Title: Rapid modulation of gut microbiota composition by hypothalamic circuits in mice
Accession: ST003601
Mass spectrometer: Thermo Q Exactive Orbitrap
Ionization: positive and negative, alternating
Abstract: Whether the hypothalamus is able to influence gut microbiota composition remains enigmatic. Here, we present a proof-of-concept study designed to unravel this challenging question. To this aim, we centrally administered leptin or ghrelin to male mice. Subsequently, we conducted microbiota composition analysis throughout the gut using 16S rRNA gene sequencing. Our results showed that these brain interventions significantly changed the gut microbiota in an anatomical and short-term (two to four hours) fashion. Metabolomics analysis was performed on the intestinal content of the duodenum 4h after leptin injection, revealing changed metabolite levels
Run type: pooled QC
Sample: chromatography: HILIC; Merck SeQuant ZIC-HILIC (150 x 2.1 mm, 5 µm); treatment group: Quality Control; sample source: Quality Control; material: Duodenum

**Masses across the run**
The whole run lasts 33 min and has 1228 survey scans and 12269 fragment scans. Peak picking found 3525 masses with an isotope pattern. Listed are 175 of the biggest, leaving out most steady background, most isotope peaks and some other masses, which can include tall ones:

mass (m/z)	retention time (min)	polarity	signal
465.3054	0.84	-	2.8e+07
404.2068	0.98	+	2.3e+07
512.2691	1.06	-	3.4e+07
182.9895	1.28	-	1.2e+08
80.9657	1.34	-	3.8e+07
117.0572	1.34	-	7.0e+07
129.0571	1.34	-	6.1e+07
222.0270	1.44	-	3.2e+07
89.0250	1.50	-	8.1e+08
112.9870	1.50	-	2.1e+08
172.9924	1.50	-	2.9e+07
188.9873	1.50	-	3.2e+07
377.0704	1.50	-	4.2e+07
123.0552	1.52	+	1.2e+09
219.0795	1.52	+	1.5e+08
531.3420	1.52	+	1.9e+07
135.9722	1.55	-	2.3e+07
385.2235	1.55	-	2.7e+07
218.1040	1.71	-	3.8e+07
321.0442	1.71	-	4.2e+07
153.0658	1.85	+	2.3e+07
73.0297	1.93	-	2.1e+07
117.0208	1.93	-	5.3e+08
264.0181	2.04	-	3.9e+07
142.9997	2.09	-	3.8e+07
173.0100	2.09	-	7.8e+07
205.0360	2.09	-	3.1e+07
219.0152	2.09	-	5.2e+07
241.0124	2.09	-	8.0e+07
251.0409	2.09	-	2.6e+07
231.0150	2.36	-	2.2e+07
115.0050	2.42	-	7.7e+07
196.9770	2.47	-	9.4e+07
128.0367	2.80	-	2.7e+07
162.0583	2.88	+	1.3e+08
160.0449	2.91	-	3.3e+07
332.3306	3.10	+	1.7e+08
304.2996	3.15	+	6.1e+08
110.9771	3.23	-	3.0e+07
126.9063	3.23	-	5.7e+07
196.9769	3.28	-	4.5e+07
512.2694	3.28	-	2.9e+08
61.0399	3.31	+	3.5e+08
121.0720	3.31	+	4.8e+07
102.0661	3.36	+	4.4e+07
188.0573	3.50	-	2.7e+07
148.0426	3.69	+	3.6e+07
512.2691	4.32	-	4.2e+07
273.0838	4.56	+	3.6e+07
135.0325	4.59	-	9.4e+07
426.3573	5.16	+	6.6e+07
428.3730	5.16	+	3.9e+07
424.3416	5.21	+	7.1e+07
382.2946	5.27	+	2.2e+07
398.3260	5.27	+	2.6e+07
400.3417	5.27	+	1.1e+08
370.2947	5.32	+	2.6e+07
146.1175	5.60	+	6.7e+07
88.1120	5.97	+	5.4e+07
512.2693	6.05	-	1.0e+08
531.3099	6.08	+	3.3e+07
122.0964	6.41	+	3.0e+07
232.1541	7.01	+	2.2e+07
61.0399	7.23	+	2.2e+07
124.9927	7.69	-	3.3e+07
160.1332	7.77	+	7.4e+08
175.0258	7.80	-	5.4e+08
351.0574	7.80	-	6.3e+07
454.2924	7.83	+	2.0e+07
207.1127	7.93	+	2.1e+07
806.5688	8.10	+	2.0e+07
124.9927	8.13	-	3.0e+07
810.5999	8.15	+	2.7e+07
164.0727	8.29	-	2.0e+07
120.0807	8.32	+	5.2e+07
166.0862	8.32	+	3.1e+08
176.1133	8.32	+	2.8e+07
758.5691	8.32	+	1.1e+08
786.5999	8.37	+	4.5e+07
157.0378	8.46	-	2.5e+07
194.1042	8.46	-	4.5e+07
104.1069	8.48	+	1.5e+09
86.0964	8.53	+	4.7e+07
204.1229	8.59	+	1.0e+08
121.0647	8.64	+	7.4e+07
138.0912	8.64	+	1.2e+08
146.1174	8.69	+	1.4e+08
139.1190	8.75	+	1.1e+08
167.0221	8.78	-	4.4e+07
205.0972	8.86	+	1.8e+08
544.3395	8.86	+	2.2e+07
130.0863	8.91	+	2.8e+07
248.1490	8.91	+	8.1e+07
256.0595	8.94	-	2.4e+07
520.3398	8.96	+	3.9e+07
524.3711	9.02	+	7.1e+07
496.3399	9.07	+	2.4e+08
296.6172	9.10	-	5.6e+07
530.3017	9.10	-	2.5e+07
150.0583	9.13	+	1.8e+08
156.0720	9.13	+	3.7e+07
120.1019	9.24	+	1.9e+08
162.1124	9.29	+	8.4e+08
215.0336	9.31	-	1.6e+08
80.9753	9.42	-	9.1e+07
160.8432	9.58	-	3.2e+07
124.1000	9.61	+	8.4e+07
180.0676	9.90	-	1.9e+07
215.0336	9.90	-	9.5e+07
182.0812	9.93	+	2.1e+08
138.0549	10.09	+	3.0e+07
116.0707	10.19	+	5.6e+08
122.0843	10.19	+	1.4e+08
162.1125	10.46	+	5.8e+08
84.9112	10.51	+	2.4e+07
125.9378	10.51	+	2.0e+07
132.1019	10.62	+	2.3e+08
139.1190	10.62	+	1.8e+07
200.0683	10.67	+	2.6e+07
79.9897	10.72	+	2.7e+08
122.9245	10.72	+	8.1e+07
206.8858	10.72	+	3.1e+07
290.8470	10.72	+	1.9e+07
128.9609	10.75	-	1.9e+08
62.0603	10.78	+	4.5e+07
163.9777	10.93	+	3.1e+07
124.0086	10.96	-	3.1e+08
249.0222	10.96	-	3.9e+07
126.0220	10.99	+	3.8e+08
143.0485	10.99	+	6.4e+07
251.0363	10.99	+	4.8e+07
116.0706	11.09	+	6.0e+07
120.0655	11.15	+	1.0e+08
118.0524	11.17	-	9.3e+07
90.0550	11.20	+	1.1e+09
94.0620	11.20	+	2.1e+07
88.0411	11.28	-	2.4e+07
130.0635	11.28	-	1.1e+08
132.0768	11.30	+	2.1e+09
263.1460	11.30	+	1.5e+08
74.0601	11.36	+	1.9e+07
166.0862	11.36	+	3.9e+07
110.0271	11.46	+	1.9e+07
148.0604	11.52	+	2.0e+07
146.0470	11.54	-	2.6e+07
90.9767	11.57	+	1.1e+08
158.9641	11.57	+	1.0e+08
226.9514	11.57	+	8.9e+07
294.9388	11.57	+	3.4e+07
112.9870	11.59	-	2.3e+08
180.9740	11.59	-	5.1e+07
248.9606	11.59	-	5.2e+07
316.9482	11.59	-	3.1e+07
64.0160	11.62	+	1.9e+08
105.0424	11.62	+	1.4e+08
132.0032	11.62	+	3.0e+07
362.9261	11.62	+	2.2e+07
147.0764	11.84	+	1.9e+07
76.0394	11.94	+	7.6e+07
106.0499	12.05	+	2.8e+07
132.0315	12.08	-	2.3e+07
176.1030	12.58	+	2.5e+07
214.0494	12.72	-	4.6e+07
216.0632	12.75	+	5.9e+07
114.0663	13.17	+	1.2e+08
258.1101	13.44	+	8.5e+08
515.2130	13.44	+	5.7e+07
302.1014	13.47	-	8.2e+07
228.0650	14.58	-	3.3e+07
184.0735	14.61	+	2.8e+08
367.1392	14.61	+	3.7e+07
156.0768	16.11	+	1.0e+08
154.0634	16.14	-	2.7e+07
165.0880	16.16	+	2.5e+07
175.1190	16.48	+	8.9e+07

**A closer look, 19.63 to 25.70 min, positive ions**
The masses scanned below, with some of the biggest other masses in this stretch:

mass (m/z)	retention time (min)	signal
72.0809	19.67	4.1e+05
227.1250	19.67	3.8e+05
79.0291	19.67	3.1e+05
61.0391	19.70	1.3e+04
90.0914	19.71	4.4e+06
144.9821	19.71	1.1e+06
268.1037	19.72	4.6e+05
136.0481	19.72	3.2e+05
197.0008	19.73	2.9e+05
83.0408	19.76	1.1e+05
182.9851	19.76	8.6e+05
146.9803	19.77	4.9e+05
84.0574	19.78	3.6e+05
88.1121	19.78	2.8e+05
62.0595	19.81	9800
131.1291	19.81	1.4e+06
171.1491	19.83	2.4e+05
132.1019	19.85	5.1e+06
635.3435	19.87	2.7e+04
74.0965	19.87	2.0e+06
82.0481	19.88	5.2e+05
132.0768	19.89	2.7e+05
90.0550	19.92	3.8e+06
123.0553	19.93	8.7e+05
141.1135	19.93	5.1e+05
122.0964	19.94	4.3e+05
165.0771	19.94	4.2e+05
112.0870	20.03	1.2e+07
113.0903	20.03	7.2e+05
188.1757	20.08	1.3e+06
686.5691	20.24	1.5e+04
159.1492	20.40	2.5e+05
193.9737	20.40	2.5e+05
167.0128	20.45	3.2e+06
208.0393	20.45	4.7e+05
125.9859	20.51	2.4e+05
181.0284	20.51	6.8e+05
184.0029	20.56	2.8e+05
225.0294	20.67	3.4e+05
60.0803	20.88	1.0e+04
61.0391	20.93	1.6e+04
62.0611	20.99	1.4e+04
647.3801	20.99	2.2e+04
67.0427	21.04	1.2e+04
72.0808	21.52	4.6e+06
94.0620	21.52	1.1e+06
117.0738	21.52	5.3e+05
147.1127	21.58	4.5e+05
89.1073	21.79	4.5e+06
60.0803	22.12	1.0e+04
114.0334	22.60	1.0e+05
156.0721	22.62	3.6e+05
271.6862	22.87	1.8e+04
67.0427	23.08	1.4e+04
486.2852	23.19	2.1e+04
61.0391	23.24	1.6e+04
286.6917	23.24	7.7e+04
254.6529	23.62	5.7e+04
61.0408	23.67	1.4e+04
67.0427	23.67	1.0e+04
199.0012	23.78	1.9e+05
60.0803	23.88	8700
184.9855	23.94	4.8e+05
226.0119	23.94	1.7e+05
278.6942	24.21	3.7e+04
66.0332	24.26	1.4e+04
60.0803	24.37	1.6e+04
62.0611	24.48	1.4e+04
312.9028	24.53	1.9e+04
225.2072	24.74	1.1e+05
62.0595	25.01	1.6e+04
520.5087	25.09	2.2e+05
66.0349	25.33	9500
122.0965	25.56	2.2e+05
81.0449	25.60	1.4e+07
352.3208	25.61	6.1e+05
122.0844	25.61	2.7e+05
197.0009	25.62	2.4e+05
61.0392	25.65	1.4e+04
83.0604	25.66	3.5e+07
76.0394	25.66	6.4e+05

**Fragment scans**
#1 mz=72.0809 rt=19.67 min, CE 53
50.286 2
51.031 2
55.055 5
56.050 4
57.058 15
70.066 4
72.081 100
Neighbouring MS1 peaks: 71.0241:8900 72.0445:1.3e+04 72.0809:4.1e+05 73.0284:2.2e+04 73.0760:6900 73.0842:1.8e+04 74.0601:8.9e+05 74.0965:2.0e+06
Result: Composition C4H10N+; not identified further. May be an in-source fragment.
Assigned peaks: 55.055 C4H7+ (NH3 lost); 56.050 C3H6N+ (CH4 lost); 72.081 C4H10N+ (precursor)

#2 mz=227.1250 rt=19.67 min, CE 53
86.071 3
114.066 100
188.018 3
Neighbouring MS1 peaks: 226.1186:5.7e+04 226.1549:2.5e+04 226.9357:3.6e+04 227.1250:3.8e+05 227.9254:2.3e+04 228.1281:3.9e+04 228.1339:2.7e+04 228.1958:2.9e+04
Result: Composition C8H15N6O2+; not identified further. A better scan would help confirm this.
Assigned peaks: 114.066 C4H8N3O+

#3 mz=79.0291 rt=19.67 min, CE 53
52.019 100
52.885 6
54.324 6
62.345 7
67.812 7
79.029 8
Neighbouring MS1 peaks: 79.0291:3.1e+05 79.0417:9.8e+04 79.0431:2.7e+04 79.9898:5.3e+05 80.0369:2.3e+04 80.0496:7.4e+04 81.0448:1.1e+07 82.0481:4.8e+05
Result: Likely formula C4H2N2 ([M+H]+, ion C4H3N2+). A better scan would help confirm this.
Assigned peaks: 52.019 C3H2N+ (HCN lost); 79.029 C4H3N2+ (precursor)

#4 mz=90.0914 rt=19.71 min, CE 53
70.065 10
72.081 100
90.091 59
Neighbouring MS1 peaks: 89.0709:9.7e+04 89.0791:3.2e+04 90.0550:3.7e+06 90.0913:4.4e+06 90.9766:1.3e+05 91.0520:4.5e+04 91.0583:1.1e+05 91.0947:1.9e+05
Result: [M+H]+ of C4H11NO, probably Dimethylethanolamine, CN(C)CCO.
Assigned peaks: 72.081 C4H10N+ (H2O lost); 90.091 C4H12NO+ (precursor)
Ranked candidates for C4H11NO [M+H]+: Dimethylethanolamine, CN(C)CCO, p=77%; none of these, p=23%

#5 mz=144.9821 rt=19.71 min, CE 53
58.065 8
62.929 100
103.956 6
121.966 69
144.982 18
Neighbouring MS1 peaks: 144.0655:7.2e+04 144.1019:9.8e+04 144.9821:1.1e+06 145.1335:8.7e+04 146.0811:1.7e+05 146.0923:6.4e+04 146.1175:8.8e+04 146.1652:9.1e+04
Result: Reads as inorganic or metal-containing ion.

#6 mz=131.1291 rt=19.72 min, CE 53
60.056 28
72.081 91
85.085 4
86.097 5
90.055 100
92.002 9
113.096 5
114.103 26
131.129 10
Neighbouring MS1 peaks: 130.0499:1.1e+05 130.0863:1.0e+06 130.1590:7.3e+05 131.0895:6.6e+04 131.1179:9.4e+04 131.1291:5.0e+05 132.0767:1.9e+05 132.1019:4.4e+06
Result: [M+H]+ of C5H14N4, probably Agmatine, N=C(N)NCCCCN.
Assigned peaks: 72.081 C4H10N+ from *CCCCN; 114.103 C5H12N3+ (NH3 lost); 131.129 C5H15N4+ (precursor)
Ranked candidates for C5H14N4 [M+H]+: Agmatine, N=C(N)NCCCCN, p=86%; none of these, p=14%

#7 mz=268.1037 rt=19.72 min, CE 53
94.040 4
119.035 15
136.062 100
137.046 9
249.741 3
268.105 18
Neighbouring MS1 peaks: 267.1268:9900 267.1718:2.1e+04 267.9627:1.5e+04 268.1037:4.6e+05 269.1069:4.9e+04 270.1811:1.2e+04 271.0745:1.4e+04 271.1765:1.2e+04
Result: [M+H]+ of C10H13N5O4, probably Adenosine, Nc1ncnc2c1ncn2C1OC(CO)C(O)C1O.
Assigned peaks: 119.035 C5H3N4+; 136.062 C5H6N5+ protonated adenine; 137.046 C5H5N4O+; 268.105 C10H14N5O4+ (precursor)
Ranked candidates for C10H13N5O4 [M+H]+: Adenosine, Nc1ncnc2c1ncn2C1OC(CO)C(O)C1O, p=84%; none of these, p=16%

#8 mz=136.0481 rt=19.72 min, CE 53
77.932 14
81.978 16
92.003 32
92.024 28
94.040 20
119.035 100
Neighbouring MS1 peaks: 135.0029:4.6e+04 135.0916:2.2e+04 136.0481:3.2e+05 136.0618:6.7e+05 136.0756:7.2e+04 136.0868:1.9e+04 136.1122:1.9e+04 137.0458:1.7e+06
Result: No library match. No confident formula. Fragments with one fitting formula: 94.040 C4H4N3+, 92.024 C4H2N3+. The spectrum may be mixed.

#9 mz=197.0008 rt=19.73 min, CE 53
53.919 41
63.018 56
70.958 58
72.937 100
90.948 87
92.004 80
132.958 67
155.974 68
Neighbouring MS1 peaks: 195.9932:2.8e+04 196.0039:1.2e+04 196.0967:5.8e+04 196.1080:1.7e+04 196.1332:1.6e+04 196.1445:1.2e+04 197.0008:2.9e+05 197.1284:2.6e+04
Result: Reads as inorganic or metal-containing ion.

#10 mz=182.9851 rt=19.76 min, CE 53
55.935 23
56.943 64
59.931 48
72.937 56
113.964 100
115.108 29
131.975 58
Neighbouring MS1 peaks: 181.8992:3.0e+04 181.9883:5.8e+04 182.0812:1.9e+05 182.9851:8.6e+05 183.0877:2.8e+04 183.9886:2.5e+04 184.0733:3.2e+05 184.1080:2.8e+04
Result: Reads as inorganic or metal-containing ion.

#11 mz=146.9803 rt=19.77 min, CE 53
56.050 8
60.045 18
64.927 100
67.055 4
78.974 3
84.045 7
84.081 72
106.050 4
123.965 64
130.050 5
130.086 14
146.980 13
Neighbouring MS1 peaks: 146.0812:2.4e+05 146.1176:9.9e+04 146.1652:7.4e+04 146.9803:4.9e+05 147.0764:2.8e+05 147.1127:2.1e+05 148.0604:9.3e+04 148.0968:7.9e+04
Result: Reads as inorganic or metal-containing ion. The spectrum may be mixed.

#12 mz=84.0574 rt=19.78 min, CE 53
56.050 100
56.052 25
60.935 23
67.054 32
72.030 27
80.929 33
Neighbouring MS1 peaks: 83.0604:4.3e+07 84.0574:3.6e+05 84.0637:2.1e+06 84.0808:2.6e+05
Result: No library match. No confident formula. Fragments with one fitting formula: 67.054 C5H7+, 56.050 C3H6N+. The spectrum may be mixed.

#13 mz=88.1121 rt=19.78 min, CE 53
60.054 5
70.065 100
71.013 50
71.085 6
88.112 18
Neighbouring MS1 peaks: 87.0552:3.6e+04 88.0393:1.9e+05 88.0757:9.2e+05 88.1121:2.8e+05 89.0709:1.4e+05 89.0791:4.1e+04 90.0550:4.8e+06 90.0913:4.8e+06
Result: Composition C5H14N+; not identified further. The spectrum may be mixed.

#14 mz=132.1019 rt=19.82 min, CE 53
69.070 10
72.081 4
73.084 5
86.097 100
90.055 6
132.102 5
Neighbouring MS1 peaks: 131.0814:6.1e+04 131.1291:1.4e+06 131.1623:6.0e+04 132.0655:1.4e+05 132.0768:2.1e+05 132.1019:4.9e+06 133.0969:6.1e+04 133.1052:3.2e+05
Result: [M+H]+ of C6H13NO2; a weak lead is Leucine, CC(C)CC(N)C(=O)O or something close to it.
Assigned peaks: 69.070 C5H9+ (CH5NO2 lost); 72.081 C4H10N+ (C2H4O2 lost); 86.097 C5H12N+ (CH2O2 lost); 90.055 C3H8NO2+ (C3H6 lost); 132.102 C6H14NO2+ (precursor)
Ranked candidates for C6H13NO2 [M+H]+: Leucine, CC(C)CC(N)C(=O)O, p=27%; Isoleucine, CCC(C)C(N)C(=O)O, p=9%; none of these, p=64%

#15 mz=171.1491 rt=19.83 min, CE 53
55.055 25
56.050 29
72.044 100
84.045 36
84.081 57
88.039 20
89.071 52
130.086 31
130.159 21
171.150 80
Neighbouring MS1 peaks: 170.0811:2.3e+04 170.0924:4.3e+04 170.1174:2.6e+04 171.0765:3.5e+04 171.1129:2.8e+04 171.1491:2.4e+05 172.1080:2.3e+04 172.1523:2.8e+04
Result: [M+H]+ of C9H18N2O; best candidate, uncertain: 3-Cyclohexyl-1,1-dimethylurea, CN(C)C(=O)NC1CCCCC1.
Assigned peaks: 55.055 C4H7+; 56.050 C3H6N+; 72.044 C3H6NO+ (C6H13N lost); 84.045 C4H6NO+ (C5H13N lost); 84.081 C5H10N+ (C4H9NO lost); 89.071 C3H9N2O+ (C6H10 lost); 171.150 C9H19N2O+ (precursor)
Ranked candidates for C9H18N2O [M+H]+: 3-Cyclohexyl-1,1-dimethylurea, CN(C)C(=O)NC1CCCCC1, p=60%; N,N,4,4,6-pentamethyl-5,6-dihydro-1,3-oxazin-2-amine, CC1CC(C)(C)N=C(N(C)C)O1, p=10%; none of these, p=30%

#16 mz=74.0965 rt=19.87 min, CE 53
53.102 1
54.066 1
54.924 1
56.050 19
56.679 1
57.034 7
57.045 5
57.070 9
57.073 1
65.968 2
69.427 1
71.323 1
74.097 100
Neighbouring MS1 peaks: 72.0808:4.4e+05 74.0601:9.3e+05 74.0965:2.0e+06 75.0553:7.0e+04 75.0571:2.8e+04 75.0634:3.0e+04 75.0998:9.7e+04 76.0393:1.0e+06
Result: Tentative composition C4H12N+.

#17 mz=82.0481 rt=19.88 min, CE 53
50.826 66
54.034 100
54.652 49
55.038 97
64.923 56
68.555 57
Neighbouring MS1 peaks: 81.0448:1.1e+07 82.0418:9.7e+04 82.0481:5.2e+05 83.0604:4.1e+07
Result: Composition C4H5N2+; not identified further. The selected precursor is its M+1 isotope peak.

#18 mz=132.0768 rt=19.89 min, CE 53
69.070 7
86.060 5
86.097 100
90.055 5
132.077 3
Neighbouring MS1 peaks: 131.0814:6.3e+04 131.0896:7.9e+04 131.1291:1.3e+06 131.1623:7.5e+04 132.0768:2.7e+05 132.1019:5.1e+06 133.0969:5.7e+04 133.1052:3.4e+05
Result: Composition C4H10N3O2+; not identified further. Much of the strong signal is not assigned to this ion. The spectrum may be mixed.

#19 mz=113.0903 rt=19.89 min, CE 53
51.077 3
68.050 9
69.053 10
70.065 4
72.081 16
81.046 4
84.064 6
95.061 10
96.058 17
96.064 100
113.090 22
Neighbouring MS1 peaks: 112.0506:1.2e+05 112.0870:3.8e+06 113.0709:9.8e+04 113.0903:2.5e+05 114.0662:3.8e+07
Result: Composition C5H10N3+; not identified further. The selected precursor is its M+1 isotope peak.

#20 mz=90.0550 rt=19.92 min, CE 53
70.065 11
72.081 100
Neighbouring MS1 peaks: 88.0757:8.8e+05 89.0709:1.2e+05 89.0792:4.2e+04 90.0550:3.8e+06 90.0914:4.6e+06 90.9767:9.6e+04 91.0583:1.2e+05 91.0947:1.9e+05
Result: Composition C3H8NO2+; not identified further. May be an in-source fragment. Much of the strong signal is not assigned to this ion. The spectrum may be mixed.

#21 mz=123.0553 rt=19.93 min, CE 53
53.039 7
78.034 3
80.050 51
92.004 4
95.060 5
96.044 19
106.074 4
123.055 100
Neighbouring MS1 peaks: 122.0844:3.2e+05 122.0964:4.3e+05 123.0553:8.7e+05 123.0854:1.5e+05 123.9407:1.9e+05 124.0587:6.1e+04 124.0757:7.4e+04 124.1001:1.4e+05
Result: [M+H]+ of C6H6N2O; best candidate, uncertain: Nicotinamide, NC(=O)c1cccnc1. Class: Pyridines and derivatives.
Assigned peaks: 53.039 C4H5+ (C2H2N2O lost); 78.034 C5H4N+ (CH3NO lost); 80.050 C5H6N+ (HNCO lost); 95.060 C5H7N2+ (CO lost); 96.044 C5H6NO+ (HCN lost); 123.055 C6H7N2O+ (precursor)
Ranked candidates for C6H6N2O [M+H]+: Nicotinamide, NC(=O)c1cccnc1, p=63%; none of these, p=37%

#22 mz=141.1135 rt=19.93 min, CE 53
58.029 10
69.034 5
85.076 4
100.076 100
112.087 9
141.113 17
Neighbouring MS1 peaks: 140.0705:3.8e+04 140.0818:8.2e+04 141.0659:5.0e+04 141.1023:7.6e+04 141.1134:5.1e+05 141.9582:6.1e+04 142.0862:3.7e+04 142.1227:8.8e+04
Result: Composition C6H13N4+; not identified further.

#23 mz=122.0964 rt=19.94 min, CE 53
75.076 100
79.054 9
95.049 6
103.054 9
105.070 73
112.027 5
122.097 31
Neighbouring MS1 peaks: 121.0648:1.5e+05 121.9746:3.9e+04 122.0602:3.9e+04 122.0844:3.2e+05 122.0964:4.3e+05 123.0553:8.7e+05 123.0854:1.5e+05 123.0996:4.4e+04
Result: Composition C8H12N+; not identified further. The spectrum may be mixed.

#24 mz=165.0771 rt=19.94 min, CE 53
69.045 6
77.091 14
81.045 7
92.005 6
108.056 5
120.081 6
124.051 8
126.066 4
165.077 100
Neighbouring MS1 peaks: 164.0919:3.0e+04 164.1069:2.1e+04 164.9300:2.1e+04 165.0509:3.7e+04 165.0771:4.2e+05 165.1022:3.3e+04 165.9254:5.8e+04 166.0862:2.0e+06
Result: Composition C7H9N4O+; not identified further. Class: Imidazopyrimidines.
Assigned peaks: 69.045 C3H5N2+ (C4H4N2O lost); 81.045 C4H5N2+ (C3H4N2O lost); 108.056 C5H6N3+ (C2H3NO lost); 124.051 C5H6N3O+ (C2H3N lost); 126.066 C5H8N3O+ (C2HN lost); 165.077 C7H9N4O+ (precursor)

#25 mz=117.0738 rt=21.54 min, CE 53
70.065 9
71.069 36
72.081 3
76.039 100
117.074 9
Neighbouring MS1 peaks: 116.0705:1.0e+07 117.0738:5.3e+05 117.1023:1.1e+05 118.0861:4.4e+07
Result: [M+H]+ of C5H9NO2; best candidate, uncertain: Proline, O=C(O)C1CCCN1. The selected precursor is its M+1 isotope peak.

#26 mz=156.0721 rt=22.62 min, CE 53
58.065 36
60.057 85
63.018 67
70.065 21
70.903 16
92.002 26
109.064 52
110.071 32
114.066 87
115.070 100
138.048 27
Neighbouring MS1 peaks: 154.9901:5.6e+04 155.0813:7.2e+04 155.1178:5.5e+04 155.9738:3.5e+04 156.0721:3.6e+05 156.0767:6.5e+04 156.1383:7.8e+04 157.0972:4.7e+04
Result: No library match. No confident formula.

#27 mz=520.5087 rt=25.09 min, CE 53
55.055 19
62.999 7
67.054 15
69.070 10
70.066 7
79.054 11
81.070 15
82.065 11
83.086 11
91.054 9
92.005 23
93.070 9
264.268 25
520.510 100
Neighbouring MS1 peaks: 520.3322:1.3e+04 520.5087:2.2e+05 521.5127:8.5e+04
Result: Fragments are those of a ceramide. Mass fits Cer 18:1;O2/16:0, C34H67NO3, as [M+H-H2O]+.
Assigned peaks: 55.055 C4H7+; 67.054 C5H7+; 69.070 C5H9+; 70.066 C4H8N+; 79.054 C6H7+; 81.070 C6H9+; 82.065 C5H8N+; 83.086 C6H11+; 91.054 C7H7+; 93.070 C7H9+; 264.268 C18H34N+; 520.510 C34H66NO2+ (precursor)

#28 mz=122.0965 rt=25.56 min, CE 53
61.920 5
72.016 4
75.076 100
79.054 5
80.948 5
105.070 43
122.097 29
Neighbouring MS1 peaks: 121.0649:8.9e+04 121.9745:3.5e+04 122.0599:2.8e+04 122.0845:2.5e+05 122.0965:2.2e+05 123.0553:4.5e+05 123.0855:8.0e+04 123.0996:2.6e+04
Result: Composition C8H12N+; not identified further. Much of the strong signal is not assigned to this ion. The spectrum may be mixed.

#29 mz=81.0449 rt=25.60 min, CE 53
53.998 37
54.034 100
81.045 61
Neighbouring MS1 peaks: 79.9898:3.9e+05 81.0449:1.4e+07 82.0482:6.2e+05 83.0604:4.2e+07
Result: Tentative composition C4H5N2+.
Assigned peaks: 54.034 C3H4N+ (HCN lost); 81.045 C4H5N2+ (precursor)
Ranked candidates for C4H4N2 [M+H]+: Pyrimidine, c1cncnc1, p=37%; none of these, p=63%

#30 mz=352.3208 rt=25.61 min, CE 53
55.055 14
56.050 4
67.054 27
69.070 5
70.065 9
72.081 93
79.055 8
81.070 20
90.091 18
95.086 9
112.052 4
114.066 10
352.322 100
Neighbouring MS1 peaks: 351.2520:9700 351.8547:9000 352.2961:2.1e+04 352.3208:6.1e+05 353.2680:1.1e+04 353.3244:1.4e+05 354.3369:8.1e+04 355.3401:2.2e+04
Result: [M+H]+ of C22H41NO2; a weak lead is 2-(dimethylamino)ethyl (9Z,12Z)-octadeca-9,12-dienoate, CCCCCC=CCC=CCCCCCCCC(=O)OCCN(C)C or something close to it.
Assigned peaks: 55.055 C4H7+; 67.054 C5H7+; 69.070 C5H9+; 70.065 C4H8N+; 72.081 C4H10N+; 79.055 C6H7+; 81.070 C6H9+; 90.091 C4H12NO+; 95.086 C7H11+; 352.322 C22H42NO2+ (precursor)

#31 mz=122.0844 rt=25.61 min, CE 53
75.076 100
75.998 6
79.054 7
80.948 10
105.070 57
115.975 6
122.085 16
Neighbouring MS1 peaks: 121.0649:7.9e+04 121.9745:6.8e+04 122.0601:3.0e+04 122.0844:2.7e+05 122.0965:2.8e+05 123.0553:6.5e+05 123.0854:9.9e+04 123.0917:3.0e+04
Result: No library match. No confident formula. Fragments with one fitting formula: 79.054 C6H7+. The spectrum may be mixed.

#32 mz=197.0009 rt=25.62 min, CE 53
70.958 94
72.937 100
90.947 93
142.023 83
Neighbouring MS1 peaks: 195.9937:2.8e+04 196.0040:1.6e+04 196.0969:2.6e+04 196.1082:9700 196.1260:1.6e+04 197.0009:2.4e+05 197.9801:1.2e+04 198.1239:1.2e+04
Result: Reads as inorganic or metal-containing ion.

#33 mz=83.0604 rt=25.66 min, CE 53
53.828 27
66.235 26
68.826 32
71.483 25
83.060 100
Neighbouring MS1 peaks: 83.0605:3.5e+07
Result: Composition C4H7N2+; not identified further. A better scan would help confirm this. Much of the strong signal is not assigned to this ion.

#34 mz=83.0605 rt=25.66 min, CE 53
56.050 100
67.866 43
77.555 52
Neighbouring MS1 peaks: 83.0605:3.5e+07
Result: Composition C4H7N2+; not identified further. A better scan would help confirm this.
Assigned peaks: 56.050 C3H6N+ (HCN lost)
Ranked candidates for C4H6N2 [M+H]+: Fomepizole, Cc1cn[nH]c1, p=19%; 1-Methylimidazole, Cn1ccnc1, p=5%; none of these, p=76%

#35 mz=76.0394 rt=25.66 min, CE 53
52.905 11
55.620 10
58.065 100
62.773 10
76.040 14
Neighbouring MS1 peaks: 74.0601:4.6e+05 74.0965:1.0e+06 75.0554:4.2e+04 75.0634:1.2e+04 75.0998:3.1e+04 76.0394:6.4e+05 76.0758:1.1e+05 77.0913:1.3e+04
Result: Tentative composition C2H6NO2+. A better scan would help confirm this. Much of the strong signal is not assigned to this ion.

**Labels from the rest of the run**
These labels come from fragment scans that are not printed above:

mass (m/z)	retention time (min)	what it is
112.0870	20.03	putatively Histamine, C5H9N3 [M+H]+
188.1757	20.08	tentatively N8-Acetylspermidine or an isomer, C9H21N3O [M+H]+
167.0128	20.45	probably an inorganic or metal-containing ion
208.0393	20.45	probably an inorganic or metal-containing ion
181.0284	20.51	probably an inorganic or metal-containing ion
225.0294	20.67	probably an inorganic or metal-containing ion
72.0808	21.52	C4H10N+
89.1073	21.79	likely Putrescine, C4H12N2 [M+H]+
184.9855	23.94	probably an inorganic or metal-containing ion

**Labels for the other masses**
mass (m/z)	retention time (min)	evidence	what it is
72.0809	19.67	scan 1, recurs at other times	C4H10N+ (perhaps background, or a peak's tail)
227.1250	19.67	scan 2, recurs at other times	probably C8H15N6O2+ (perhaps background, or a peak's tail)
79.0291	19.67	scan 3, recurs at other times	probably C4H2N2 [M+H]+ (perhaps background, or a peak's tail)
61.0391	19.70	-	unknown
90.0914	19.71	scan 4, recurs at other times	likely Dimethylethanolamine, C4H11NO [M+H]+ (perhaps background, or a peak's tail)
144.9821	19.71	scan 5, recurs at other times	probably an inorganic or metal-containing ion (perhaps background, or a peak's tail)
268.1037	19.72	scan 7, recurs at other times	likely Adenosine, C10H13N5O4 [M+H]+ (perhaps background, or a peak's tail)
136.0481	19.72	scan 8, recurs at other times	unknown (perhaps background, or a peak's tail)
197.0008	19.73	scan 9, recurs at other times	probably an inorganic or metal-containing ion (perhaps background, or a peak's tail)
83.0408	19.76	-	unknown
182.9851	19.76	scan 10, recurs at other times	probably an inorganic or metal-containing ion (perhaps background, or a peak's tail)
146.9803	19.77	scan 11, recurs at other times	probably an inorganic or metal-containing ion (perhaps background, or a peak's tail)
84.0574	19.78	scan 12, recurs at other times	unknown (perhaps background, or a peak's tail)
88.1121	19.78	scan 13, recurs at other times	probably C5H14N+ (the spectrum may be mixed) (perhaps background, or a peak's tail)
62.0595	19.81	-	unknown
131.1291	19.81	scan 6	likely Agmatine, C5H14N4 [M+H]+
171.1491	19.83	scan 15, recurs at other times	tentatively 3-Cyclohexyl-1,1-dimethylurea, C9H18N2O [M+H]+ (perhaps background, or a peak's tail)
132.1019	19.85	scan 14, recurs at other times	tentatively Leucine or an isomer, C6H13NO2 [M+H]+ (perhaps background, or a peak's tail)
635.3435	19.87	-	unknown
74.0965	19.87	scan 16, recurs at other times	tentatively C4H12N+ (perhaps background, or a peak's tail)
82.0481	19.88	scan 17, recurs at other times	perhaps an isotope peak of C4H5N2+ (perhaps background, or a peak's tail)
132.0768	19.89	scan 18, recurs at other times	probably C4H10N3O2+ (the spectrum may be mixed) (perhaps background, or a peak's tail)
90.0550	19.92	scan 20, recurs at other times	probably C3H8NO2+ (the spectrum may be mixed) (perhaps background, or a peak's tail)
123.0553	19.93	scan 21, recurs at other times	tentatively Nicotinamide, C6H6N2O [M+H]+ (perhaps background, or a peak's tail)
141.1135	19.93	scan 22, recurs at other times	probably C6H13N4+ (perhaps background, or a peak's tail)
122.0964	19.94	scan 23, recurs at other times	probably C8H12N+ (the spectrum may be mixed) (perhaps background, or a peak's tail)
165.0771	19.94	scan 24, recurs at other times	C7H9N4O+ (perhaps background, or a peak's tail)
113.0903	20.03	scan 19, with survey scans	probably an isotope peak of 112.0870
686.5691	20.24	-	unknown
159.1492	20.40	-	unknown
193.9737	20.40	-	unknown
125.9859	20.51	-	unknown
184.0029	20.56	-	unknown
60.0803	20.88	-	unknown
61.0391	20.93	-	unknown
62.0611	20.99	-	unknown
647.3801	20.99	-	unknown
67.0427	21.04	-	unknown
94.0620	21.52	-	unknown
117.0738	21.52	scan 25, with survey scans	probably an isotope peak of 116.0705
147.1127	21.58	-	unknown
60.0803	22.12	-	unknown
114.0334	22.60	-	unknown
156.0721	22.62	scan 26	unknown
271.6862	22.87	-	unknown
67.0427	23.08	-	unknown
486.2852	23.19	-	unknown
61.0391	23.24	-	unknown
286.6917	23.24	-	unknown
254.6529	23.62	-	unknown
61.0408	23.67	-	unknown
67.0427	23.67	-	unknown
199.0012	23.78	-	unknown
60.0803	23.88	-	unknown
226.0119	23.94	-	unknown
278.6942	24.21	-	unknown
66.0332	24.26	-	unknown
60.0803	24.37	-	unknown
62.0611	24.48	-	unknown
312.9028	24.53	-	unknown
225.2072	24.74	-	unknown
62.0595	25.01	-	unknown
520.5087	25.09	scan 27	Cer 18:1;O2/16:0, C34H67NO3 [M+H-H2O]+
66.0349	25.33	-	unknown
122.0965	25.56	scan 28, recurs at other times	probably C8H12N+ (the spectrum may be mixed) (perhaps background, or a peak's tail)
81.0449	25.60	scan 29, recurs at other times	tentatively C4H5N2+ (perhaps background, or a peak's tail)
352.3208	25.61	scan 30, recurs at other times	tentatively 2-(dimethylamino)ethyl (9Z,12Z)-octadeca-9,12-dienoate or an isomer, C22H41NO2 [M+H]+ (perhaps background, or a peak's tail)
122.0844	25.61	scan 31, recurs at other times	unknown (perhaps background, or a peak's tail)
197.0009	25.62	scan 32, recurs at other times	probably an inorganic or metal-containing ion (perhaps background, or a peak's tail)
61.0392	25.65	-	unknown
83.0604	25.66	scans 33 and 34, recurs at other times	probably C4H7N2+ (the spectrum may be mixed) (perhaps background, or a peak's tail)
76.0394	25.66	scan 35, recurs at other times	tentatively C2H6NO2+ (the spectrum may be mixed) (perhaps background, or a peak's tail)